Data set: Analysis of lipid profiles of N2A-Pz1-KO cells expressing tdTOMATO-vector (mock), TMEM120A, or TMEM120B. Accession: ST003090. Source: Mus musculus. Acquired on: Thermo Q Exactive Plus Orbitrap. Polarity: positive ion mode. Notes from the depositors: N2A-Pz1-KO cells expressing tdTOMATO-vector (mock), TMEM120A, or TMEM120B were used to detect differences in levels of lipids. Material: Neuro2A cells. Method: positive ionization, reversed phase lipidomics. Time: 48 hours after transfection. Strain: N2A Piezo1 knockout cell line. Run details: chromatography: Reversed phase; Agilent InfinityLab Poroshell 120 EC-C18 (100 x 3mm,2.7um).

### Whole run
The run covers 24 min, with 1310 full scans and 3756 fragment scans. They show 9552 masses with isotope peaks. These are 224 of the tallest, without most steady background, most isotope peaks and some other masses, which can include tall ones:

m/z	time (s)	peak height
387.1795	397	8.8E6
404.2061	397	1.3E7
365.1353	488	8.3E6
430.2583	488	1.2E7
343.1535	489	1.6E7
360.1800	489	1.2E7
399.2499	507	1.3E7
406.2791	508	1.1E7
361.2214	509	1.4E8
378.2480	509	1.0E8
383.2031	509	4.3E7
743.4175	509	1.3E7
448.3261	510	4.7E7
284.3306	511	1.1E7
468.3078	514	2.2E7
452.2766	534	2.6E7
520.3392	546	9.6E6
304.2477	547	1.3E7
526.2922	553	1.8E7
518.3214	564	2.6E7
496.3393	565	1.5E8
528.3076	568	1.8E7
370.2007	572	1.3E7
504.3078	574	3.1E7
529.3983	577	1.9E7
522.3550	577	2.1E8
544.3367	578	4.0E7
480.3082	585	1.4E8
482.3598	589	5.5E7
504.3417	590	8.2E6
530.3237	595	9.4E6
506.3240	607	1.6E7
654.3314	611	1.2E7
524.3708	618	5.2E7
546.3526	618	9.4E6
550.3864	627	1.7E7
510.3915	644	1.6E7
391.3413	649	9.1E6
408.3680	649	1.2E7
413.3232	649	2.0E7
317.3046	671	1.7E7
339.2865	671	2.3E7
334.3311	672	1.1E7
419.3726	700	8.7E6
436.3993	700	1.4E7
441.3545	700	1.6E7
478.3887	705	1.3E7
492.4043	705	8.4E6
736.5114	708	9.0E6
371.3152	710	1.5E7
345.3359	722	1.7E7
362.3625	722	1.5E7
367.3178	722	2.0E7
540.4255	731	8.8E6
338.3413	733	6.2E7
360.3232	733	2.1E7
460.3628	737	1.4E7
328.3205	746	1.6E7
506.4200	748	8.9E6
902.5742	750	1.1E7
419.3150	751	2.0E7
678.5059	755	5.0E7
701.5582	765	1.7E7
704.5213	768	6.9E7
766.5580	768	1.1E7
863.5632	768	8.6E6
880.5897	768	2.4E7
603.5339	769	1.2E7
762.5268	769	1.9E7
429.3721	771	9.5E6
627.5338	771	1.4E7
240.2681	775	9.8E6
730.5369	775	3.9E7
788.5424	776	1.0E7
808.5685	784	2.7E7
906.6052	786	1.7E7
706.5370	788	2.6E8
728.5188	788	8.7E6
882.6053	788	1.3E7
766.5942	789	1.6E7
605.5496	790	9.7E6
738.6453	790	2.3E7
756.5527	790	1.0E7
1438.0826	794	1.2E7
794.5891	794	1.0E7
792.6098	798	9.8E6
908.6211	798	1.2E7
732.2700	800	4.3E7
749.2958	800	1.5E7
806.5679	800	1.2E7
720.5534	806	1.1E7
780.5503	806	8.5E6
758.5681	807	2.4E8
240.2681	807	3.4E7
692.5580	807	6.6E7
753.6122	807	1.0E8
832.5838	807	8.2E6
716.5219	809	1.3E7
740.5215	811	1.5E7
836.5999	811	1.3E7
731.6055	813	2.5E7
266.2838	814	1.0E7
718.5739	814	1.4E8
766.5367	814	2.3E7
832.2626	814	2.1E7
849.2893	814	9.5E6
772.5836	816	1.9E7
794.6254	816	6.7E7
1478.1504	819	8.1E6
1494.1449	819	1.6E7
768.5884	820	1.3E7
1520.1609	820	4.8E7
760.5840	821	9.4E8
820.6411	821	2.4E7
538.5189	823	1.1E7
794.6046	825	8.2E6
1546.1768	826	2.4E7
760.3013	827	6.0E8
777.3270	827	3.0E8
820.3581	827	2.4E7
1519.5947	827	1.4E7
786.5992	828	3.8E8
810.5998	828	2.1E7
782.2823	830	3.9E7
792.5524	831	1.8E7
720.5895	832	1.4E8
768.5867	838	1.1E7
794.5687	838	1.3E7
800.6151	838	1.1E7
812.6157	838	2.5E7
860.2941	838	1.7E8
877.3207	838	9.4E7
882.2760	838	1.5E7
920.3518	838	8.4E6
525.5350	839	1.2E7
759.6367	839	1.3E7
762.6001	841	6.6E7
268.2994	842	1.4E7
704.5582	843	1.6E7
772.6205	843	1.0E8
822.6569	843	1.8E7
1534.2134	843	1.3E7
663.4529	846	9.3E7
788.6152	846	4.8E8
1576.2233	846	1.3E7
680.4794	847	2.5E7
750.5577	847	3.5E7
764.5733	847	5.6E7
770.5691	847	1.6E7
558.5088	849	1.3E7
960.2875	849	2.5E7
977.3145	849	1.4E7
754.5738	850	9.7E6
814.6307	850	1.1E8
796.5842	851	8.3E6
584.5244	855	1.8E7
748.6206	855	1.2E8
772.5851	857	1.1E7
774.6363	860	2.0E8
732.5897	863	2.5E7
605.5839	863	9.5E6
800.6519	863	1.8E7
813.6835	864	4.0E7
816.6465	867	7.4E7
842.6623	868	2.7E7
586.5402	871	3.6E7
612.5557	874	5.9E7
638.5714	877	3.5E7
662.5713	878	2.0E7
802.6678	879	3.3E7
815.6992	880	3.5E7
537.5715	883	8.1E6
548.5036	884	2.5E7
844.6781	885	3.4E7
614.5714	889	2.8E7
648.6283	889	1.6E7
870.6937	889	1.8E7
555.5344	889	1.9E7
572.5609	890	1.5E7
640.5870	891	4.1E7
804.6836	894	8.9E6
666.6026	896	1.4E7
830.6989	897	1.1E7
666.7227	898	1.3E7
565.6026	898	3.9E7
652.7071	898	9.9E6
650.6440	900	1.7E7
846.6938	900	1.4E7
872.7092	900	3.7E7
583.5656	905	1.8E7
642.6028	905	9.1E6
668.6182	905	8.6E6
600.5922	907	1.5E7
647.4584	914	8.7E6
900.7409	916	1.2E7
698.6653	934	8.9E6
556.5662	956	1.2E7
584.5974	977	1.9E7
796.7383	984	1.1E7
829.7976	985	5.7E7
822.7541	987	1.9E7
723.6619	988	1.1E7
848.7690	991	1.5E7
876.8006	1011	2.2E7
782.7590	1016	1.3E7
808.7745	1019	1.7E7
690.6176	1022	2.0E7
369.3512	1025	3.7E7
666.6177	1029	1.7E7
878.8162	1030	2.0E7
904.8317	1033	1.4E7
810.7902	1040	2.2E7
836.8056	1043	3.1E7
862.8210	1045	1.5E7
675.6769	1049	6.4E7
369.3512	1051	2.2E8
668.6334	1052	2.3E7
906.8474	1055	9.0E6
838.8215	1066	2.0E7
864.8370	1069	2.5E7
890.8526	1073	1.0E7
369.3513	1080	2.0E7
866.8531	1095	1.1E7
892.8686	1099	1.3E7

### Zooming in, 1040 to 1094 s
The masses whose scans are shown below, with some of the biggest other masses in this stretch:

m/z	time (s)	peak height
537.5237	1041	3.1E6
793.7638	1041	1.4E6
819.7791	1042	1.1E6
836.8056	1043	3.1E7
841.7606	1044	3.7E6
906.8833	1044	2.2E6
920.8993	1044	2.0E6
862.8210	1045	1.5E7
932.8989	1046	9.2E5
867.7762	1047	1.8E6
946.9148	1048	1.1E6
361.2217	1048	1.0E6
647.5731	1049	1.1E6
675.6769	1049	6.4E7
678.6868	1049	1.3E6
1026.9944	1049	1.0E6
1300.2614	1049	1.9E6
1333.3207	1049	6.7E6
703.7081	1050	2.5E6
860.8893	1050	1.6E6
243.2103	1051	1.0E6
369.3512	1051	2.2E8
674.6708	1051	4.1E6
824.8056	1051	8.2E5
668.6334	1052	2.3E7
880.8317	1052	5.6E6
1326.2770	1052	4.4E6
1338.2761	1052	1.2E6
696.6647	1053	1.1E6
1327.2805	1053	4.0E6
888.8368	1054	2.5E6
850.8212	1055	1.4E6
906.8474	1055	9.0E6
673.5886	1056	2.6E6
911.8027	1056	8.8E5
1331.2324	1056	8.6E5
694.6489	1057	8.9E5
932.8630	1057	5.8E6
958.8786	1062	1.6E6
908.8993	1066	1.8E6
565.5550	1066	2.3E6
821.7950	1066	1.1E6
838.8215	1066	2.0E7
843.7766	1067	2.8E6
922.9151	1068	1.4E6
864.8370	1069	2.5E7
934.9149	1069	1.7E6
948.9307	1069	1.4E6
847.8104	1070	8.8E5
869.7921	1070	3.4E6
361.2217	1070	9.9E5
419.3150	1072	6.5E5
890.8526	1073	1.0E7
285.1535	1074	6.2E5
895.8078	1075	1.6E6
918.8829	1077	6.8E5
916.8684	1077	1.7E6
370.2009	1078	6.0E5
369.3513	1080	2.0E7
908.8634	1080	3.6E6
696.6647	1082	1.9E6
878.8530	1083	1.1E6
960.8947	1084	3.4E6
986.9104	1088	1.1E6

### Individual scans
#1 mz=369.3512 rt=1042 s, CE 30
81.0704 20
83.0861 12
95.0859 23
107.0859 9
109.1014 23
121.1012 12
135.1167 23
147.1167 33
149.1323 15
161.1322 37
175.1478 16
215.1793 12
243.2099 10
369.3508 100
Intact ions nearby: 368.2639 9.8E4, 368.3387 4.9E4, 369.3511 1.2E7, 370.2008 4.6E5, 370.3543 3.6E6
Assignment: Composition C27H45+; not identified further. Possibly formed in the source. Estimated probability 1.00.
Peak assignments:
369.3508 = C27H45+ (precursor)
215.1793 = C16H23+
175.1478 = C13H19+
161.1322 = C12H17+
149.1323 = C11H17+
147.1167 = C11H15+
135.1167 = C10H15+
121.1012 = C9H13+
109.1014 = C8H13+
107.0859 = C8H11+
95.0859 = C7H11+
83.0861 = C6H11+
81.0704 = C6H9+

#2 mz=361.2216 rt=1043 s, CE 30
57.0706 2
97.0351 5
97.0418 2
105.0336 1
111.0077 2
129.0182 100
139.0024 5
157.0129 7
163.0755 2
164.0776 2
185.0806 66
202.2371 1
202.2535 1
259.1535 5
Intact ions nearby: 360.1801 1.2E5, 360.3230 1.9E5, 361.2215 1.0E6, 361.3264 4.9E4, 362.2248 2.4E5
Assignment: Neutral formula C18H32O7 ([M+H]+); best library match Tributyl citrate, SMILES C(O)(CC(=O)OCCCC)(CC(=O)OCCCC)C(=O)OCCCC.
Peak assignments:
185.0806 = C9H13O4+
157.0129 = C6H5O5+
129.0182 = C5H5O4+
111.0077 = C5H3O3+
57.0706 = C4H9+

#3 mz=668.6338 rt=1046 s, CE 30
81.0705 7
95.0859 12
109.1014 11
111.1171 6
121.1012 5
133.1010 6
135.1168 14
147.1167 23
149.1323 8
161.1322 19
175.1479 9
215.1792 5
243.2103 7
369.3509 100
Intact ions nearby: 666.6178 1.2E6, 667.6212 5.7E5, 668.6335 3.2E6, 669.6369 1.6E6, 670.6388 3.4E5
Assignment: Level 3: CE 18:1 | C45H78O2 | [M+NH4]+.
Peak assignments:
215.1792 = C16H23+
175.1479 = C13H19+
161.1322 = C12H17+
149.1323 = C11H17+
147.1167 = C11H15+
135.1168 = C10H15+
133.1010 = C10H13+
121.1012 = C9H13+
111.1171 = C8H15+
109.1014 = C8H13+
95.0859 = C7H11+
81.0705 = C6H9+

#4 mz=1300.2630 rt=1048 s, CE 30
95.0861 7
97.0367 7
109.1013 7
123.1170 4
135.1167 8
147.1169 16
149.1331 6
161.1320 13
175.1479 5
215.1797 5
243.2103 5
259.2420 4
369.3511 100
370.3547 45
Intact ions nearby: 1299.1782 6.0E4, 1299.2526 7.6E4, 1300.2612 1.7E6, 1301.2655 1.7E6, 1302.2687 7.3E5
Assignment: Small ions: 149.1331 C11H17+, 147.1169 C11H15+, 135.1167 C10H15+, 109.1013 C8H13+, 95.0861 C7H11+. Formula: undetermined. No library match.

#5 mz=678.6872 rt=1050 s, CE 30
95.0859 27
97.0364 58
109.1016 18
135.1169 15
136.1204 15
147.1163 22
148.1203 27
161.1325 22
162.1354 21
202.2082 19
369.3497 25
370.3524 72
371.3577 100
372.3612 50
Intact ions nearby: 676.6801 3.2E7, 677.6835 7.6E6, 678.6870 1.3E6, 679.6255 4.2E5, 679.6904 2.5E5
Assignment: Small ions: 161.1325 C12H17+, 135.1169 C10H15+, 109.1016 C8H13+, 95.0859 C7H11+. Formula: undetermined. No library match.

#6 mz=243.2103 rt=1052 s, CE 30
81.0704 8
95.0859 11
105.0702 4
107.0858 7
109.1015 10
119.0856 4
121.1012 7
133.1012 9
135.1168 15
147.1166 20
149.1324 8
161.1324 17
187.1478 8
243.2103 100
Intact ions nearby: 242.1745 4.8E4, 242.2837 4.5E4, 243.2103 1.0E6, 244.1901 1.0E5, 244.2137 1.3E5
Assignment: Composition C18H27+; not identified further. Estimated probability 1.00.
Peak assignments:
243.2103 = C18H27+ (precursor)
187.1478 = C14H19+ (loss of C4H8)
161.1324 = C12H17+ (loss of C6H10)
149.1324 = C11H17+ (loss of C7H10)
147.1166 = C11H15+ (loss of C7H12)
135.1168 = C10H15+
133.1012 = C10H13+
121.1012 = C9H13+
119.0856 = C9H11+
109.1015 = C8H13+
107.0858 = C8H11+
105.0702 = C8H9+
95.0859 = C7H11+
81.0704 = C6H9+

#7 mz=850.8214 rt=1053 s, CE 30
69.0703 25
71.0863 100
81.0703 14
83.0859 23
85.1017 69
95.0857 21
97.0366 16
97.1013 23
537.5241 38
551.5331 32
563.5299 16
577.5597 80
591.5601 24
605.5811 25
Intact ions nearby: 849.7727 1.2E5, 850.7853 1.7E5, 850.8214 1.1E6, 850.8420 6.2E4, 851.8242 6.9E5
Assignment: Composition C54H108NO5+; not identified further. Estimated probability 0.92. Class: Glycerolipids.
Peak assignments:
537.5241 = C35H69O3+
97.1013 = C7H13+
95.0857 = C7H11+
85.1017 = C6H13+
83.0859 = C6H11+
81.0703 = C6H9+
71.0863 = C5H11+
69.0703 = C5H9+

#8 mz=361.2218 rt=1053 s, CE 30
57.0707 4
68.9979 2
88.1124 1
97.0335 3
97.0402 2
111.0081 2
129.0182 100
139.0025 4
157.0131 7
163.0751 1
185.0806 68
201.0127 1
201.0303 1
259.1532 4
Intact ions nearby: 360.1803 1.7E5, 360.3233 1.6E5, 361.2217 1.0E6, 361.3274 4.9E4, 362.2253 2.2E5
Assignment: [M+H]+ of Tributyl citrate (C18H32O7); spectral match. CCCCOC(=O)CC(O)(CC(=O)OCCCC)C(=O)OCCCC.
Peak assignments:
185.0806 = C9H13O4+
157.0131 = C6H5O5+
129.0182 = C5H5O4+
111.0081 = C5H3O3+
68.9979 = C3HO2+
57.0707 = C4H9+

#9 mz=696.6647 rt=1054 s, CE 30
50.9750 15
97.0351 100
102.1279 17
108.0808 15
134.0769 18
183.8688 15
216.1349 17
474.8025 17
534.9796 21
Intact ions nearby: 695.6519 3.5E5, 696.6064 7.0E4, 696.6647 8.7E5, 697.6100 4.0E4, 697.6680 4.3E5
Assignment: Small ions: 108.0808 C7H10N+, 102.1279 C6H16N+. Formula: undetermined. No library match.

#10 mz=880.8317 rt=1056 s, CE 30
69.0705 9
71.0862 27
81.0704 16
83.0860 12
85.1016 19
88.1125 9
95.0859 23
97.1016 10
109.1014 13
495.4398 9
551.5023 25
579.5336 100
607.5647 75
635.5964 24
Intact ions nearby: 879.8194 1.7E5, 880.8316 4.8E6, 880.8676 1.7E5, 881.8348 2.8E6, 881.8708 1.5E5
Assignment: triacylglycerol; TG 52:0; C55H106O6; [M+NH4]+. Sum composition; the individual chains are not resolved.
Peak assignments:
109.1014 = C8H13+
97.1016 = C7H13+
95.0859 = C7H11+
88.1125 = C5H14N+
85.1016 = C6H13+
83.0860 = C6H11+
81.0704 = C6H9+
71.0862 = C5H11+
69.0705 = C5H9+

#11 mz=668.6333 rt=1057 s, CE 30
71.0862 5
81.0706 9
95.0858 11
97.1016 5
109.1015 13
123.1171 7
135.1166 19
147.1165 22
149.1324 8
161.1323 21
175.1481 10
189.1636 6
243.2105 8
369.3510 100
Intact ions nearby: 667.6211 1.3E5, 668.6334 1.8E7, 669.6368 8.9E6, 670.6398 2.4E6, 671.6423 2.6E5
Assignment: Fragments are those of a cholesteryl ester. Mass fits CE 18:1, C45H78O2, as [M+NH4]+.
Peak assignments:
243.2105 = C18H27+
189.1636 = C14H21+
175.1481 = C13H19+
161.1323 = C12H17+
149.1324 = C11H17+
147.1165 = C11H15+
135.1166 = C10H15+
123.1171 = C9H15+
109.1015 = C8H13+
97.1016 = C7H13+
95.0858 = C7H11+
81.0706 = C6H9+
71.0862 = C5H11+

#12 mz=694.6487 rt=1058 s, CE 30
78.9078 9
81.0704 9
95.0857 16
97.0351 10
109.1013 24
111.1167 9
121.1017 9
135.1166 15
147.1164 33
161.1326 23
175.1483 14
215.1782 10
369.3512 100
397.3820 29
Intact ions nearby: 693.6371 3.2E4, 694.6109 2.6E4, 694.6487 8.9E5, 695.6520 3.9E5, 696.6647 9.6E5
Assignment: [M+NH4]+ of CE 20:2, C47H80O2 (rule-based lipid annotation).
Peak assignments:
175.1483 = C13H19+
161.1326 = C12H17+
147.1164 = C11H15+
135.1166 = C10H15+
121.1017 = C9H13+
111.1167 = C8H15+
109.1013 = C8H13+
95.0857 = C7H11+
81.0704 = C6H9+

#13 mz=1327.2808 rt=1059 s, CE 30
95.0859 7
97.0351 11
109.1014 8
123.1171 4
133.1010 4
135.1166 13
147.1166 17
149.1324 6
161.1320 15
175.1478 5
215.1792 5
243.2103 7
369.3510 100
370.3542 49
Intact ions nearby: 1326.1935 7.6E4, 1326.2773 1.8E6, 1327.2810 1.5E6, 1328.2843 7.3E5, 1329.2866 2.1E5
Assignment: Small ions: 149.1324 C11H17+, 109.1014 C8H13+, 95.0859 C7H11+. Formula: undetermined. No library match.

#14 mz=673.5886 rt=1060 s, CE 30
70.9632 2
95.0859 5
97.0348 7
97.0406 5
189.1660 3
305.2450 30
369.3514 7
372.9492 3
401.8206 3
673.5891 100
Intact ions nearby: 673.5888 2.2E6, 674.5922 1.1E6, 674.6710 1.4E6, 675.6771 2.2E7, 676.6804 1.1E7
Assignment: [M+Na]+ of CE 18:1, C45H78O2. Estimated probability 0.97.
Peak assignments:
673.5891 = C45H78NaO2+ (precursor)
305.2450 = C18H34NaO2+
95.0859 = C7H11+

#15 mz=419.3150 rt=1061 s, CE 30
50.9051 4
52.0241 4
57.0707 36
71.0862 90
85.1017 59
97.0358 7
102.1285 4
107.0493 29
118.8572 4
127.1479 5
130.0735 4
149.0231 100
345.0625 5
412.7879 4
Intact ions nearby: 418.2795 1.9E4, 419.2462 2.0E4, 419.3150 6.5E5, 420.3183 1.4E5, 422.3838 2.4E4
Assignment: Small ions: 107.0493 C7H7O+, 85.1017 C6H13+. Formula: undetermined. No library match.

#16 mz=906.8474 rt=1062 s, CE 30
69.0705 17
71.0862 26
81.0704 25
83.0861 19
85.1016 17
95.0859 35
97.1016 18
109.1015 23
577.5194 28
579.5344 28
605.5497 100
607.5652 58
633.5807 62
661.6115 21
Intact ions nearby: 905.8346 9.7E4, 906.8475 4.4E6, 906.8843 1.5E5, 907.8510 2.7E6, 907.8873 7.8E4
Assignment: Lipid: TG 54:1 (C57H108O6, [M+NH4]+).
Peak assignments:
577.5194 = C37H69O4+
109.1015 = C8H13+
97.1016 = C7H13+
95.0859 = C7H11+
85.1016 = C6H13+
83.0861 = C6H11+
81.0704 = C6H9+
71.0862 = C5H11+
69.0705 = C5H9+

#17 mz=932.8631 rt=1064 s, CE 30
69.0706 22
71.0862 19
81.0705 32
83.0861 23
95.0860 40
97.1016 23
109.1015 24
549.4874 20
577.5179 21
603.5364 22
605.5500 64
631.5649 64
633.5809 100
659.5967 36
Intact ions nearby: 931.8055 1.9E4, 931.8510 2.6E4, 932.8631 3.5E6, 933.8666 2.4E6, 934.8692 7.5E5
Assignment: [M+NH4]+ of TG 56:2, C59H110O6 (rule-based lipid annotation).
Peak assignments:
603.5364 = C39H71O4+
109.1015 = C8H13+
97.1016 = C7H13+
95.0860 = C7H11+
83.0861 = C6H11+
81.0705 = C6H9+
71.0862 = C5H11+
69.0706 = C5H9+

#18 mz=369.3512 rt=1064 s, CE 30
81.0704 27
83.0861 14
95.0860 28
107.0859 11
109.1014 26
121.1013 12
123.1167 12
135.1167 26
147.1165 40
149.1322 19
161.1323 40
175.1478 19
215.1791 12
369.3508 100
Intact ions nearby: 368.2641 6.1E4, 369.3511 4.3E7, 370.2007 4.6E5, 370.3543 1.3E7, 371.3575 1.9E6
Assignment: Composition C27H45+; not identified further. Estimated probability 1.00.
Structure candidates, most likely first:
Cholestan-3-One, CC(C)CCCC(C)C1CCC2C3CCC4CC(=O)CCC4(C)C3CCC12C as [M+H-H2O]+, p=18%
5-beta-cholestan-3-beta,6-beta-diol, CC(C)CCCC(C)C1CCC2C3CC(O)C4CC(O)CCC4(C)C3CCC12C as [M+H-2H2O]+, p=7%
5beta-cholestane-3alpha,7alpha-diol, CC(C)CCCC(C)C1CCC2C3C(O)CC4CC(O)CCC4(C)C3CCC12C as [M+H-2H2O]+, p=6%
5alpha-Hydroxycholesterol, CC(C)CCCC(C)C1CCC2C3CCC4(O)CC(O)CCC4(C)C3CCC12C as [M+H-2H2O]+, p=6%
CC(C)CCCC(C)C1CCC2C3CCC4CC(O)CC(O)C4(C)C3CCC12C as [M+H-2H2O]+, p=5%
none of these, p=58%
Peak assignments:
369.3508 = C27H45+ (precursor)
215.1791 = C16H23+
175.1478 = C13H19+
161.1323 = C12H17+
149.1322 = C11H17+
147.1165 = C11H15+
135.1167 = C10H15+
123.1167 = C9H15+
121.1013 = C9H13+
109.1014 = C8H13+
107.0859 = C8H11+
95.0860 = C7H11+
83.0861 = C6H11+
81.0704 = C6H9+

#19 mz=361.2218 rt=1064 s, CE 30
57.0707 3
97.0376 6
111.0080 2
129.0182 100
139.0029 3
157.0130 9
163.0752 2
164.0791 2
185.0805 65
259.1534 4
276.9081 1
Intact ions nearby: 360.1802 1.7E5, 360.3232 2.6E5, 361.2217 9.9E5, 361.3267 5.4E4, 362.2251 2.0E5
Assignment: Putatively Tributyl citrate (C18H32O7, [M+H]+): CCCCOC(=O)CC(O)(CC(=O)OCCCC)C(=O)OCCCC.
Peak assignments:
185.0805 = C9H13O4+
157.0130 = C6H5O5+
129.0182 = C5H5O4+
111.0080 = C5H3O3+
57.0707 = C4H9+

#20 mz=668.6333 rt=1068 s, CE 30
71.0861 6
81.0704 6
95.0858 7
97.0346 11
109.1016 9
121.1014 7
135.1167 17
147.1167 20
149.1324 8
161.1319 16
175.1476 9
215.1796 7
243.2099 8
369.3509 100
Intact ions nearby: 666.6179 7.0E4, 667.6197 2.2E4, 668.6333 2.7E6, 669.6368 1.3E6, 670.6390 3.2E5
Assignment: Appears at about the same time as scan 14, and the two masses fit one molecule, C45H78O2, as [M+Na]+ there and [M+NH4]+ here. [M+NH4]+ of CE 18:1, C45H78O2 (rule-based lipid annotation).
Peak assignments:
215.1796 = C16H23+
175.1476 = C13H19+
161.1319 = C12H17+
149.1324 = C11H17+
147.1167 = C11H15+
135.1167 = C10H15+
121.1014 = C9H13+
109.1016 = C8H13+
95.0858 = C7H11+
81.0704 = C6H9+
71.0861 = C5H11+

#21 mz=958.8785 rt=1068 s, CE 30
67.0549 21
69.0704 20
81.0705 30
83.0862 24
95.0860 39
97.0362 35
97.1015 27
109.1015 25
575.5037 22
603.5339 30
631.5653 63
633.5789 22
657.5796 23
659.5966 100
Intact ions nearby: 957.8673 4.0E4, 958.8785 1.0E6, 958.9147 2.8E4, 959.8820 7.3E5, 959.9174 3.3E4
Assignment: triacylglycerol; TG 58:3; C61H112O6; [M+NH4]+.
Peak assignments:
575.5037 = C37H67O4+
109.1015 = C8H13+
97.1015 = C7H13+
95.0860 = C7H11+
83.0862 = C6H11+
81.0705 = C6H9+
69.0704 = C5H9+
67.0549 = C5H7+

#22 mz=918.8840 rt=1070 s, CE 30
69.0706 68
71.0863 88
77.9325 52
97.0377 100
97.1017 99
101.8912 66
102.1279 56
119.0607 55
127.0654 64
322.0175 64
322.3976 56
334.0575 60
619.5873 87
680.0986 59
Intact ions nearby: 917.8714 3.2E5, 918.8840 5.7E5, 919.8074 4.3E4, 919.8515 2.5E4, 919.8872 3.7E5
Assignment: Ion formula probably C59H116NO5+.

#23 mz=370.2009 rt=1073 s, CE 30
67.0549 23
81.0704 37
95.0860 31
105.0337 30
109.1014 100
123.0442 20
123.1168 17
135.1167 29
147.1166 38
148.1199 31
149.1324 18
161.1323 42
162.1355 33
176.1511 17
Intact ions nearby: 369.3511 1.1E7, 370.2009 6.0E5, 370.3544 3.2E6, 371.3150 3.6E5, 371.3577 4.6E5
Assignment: C22H28NO4+; most likely C22H24O4 as [M+NH4]+. No structure assigned. Estimated probability 0.96.
Structure candidates for C22H24O4 [M+NH4]+, most likely first:
[4-(benzoyloxymethyl)cyclohexyl]methyl benzoate, O=C(OCC1CCC(COC(=O)c2ccccc2)CC1)c1ccccc1, p=15%
O=C(OCC1CCCCC1COC(=O)c1ccccc1)c1ccccc1 (in silico), p=5%
none of these, p=80%
Peak assignments:
161.1323 = C12H17+
149.1324 = C11H17+
147.1166 = C11H15+
135.1167 = C10H15+
123.1168 = C9H15+
123.0442 = C7H7O2+
109.1014 = C8H13+
105.0337 = C7H5O+
95.0860 = C7H11+
81.0704 = C6H9+
67.0549 = C5H7+

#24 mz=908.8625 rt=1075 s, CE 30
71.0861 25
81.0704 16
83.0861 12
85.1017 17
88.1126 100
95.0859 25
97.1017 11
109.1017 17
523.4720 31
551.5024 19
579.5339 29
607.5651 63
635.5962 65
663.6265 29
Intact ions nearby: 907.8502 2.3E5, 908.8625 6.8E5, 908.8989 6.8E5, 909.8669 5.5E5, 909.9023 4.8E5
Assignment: Composition C57H114NO6+; not identified further. Estimated probability 1.00.
Peak assignments:
523.4720 = C33H63O4+
109.1017 = C8H13+
97.1017 = C7H13+
95.0859 = C7H11+
85.1017 = C6H13+
83.0861 = C6H11+
81.0704 = C6H9+
71.0861 = C5H11+

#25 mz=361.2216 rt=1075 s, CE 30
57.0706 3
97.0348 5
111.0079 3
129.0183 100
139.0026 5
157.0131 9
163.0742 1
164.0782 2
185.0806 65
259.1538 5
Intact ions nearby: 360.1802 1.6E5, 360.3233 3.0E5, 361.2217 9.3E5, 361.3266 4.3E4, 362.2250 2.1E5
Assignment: [M+H]+, C18H32O7, CCCCOC(=O)CC(O)(CC(=O)OCCCC)C(=O)OCCCC, Tributyl citrate [level 2].
Peak assignments:
185.0806 = C9H13O4+
157.0131 = C6H5O5+
129.0183 = C5H5O4+
111.0079 = C5H3O3+
57.0706 = C4H9+

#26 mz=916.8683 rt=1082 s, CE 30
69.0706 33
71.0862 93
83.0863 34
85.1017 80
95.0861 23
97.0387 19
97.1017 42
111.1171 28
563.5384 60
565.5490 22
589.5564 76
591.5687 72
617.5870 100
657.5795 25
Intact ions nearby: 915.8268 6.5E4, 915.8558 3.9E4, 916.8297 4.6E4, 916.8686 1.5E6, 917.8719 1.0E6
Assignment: C59H114NO5+; most likely C59H110O5 as [M+NH4]+. No structure assigned. Estimated probability 0.91. Class: Glycerolipids.
Peak assignments:
617.5870 = C41H77O3+
589.5564 = C39H73O3+
111.1171 = C8H15+
97.1017 = C7H13+
95.0861 = C7H11+
85.1017 = C6H13+
83.0863 = C6H11+
71.0862 = C5H11+
69.0706 = C5H9+

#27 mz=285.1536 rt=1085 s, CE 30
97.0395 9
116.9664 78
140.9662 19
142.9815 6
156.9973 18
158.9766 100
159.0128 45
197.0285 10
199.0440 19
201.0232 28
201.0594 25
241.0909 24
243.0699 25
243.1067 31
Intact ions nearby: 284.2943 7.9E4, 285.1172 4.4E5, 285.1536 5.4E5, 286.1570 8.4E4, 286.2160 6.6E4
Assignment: Losses from the precursor: C3H6 to 243.1067. Small ions: 97.0395 C4H5N2O+. Formula: undetermined. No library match. The spectrum may be mixed.

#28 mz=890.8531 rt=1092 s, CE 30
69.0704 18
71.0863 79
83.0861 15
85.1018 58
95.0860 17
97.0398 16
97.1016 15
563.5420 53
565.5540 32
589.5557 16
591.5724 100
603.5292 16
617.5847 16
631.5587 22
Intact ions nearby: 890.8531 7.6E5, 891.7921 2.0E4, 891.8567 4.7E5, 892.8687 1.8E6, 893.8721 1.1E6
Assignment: Ion formula probably C57H112NO5+.
Peak assignments:
591.5724 = C39H75O3+
589.5557 = C39H73O3+
563.5420 = C37H71O3+
97.1016 = C7H13+
95.0860 = C7H11+
85.1018 = C6H13+
83.0861 = C6H11+
71.0863 = C5H11+
69.0704 = C5H9+

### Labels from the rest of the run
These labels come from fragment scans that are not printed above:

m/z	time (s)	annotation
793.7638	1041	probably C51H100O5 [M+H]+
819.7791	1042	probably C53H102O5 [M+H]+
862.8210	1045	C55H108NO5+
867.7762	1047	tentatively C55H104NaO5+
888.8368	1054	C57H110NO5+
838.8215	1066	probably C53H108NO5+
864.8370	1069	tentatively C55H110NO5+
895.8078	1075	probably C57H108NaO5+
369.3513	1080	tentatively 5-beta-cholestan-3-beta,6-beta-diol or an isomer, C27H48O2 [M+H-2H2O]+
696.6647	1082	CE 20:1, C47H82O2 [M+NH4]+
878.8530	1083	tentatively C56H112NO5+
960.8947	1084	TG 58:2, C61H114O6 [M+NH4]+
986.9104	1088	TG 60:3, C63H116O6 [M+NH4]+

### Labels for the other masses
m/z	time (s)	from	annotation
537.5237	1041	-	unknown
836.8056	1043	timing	probably [M+NH4]+ of the molecule that gives 819.7791 (C53H102O5)
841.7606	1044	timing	probably [M+Na]+ of the molecule that gives 819.7791 (C53H102O5)
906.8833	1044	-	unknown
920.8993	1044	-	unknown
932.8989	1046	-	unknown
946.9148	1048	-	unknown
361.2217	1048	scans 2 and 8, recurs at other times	putatively Tributyl citrate, C18H32O7 [M+H]+, usually a lab contaminant (perhaps background, or a peak's tail)
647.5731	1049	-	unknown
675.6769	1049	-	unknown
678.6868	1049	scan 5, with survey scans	probably an isotope peak of 675.6769
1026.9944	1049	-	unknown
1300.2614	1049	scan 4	unknown
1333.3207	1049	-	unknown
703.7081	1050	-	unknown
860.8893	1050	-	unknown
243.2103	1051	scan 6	C18H27+
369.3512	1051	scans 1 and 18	C27H45+
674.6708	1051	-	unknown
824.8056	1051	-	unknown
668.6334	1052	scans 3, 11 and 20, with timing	probably [M+NH4]+ of the molecule that gives 673.5886 (CE 18:1)
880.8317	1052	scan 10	TG 52:0, C55H106O6 [M+NH4]+
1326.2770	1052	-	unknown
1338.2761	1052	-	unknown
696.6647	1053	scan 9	unknown
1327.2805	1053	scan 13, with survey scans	probably an isotope peak of 1326.2770
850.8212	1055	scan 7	C54H108NO5+
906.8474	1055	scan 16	TG 54:1, C57H108O6 [M+NH4]+
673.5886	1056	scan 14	CE 18:1, C45H78O2 [M+Na]+
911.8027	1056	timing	probably [M+Na]+ of the molecule that gives 906.8474 (TG 54:1)
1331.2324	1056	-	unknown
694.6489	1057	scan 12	CE 20:2, C47H80O2 [M+NH4]+
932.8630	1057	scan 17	TG 56:2, C59H110O6 [M+NH4]+
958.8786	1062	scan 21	TG 58:3, C61H112O6 [M+NH4]+
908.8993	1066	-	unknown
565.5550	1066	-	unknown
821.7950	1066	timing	probably [M+H]+ of the molecule that gives 838.8215 (C53H104O5)
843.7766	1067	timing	probably [M+Na]+ of the molecule that gives 838.8215 (C53H104O5)
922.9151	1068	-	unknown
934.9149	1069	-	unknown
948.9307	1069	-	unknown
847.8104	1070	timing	probably [M+H]+ of the molecule that gives 864.8370 (tentatively C55H106O5)
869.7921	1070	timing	probably [M+Na]+ of the molecule that gives 864.8370 (tentatively C55H106O5)
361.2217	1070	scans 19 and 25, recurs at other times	putatively Tributyl citrate, C18H32O7 [M+H]+, usually a lab contaminant (perhaps background, or a peak's tail)
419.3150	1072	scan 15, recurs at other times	unknown (perhaps background, or a peak's tail)
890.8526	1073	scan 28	tentatively C57H112NO5+
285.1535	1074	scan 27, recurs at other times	unknown (perhaps background, or a peak's tail)
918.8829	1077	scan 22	tentatively C59H116NO5+
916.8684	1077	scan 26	probably C59H110O5 [M+NH4]+
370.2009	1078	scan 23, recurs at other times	probably C22H24O4 [M+NH4]+ (perhaps background, or a peak's tail)
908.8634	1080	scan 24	C57H114NO6+

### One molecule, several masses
- At 1042 s, 3 masses probably come from one molecule, C53H102O5: 819.7791 [M+H]+, 841.7606 [M+Na]+ and 836.8056 [M+NH4]+.
- At 1055 s, 2 masses probably come from one molecule, TG 54:1 (C57H108O6): 906.8474 [M+NH4]+ and 911.8027 [M+Na]+.
- At 1056 s, 2 masses probably come from one molecule, CE 18:1 (C45H78O2): 673.5886 [M+Na]+ and 668.6334 [M+NH4]+.
- At 1066 s, 3 masses probably come from one molecule, C53H104O5: 838.8215 [M+NH4]+, 821.7950 [M+H]+ and 843.7766 [M+Na]+.
- At 1069 s, 3 masses probably come from one molecule, C55H106O5: 864.8370 [M+NH4]+, 847.8104 [M+H]+ and 869.7921 [M+Na]+.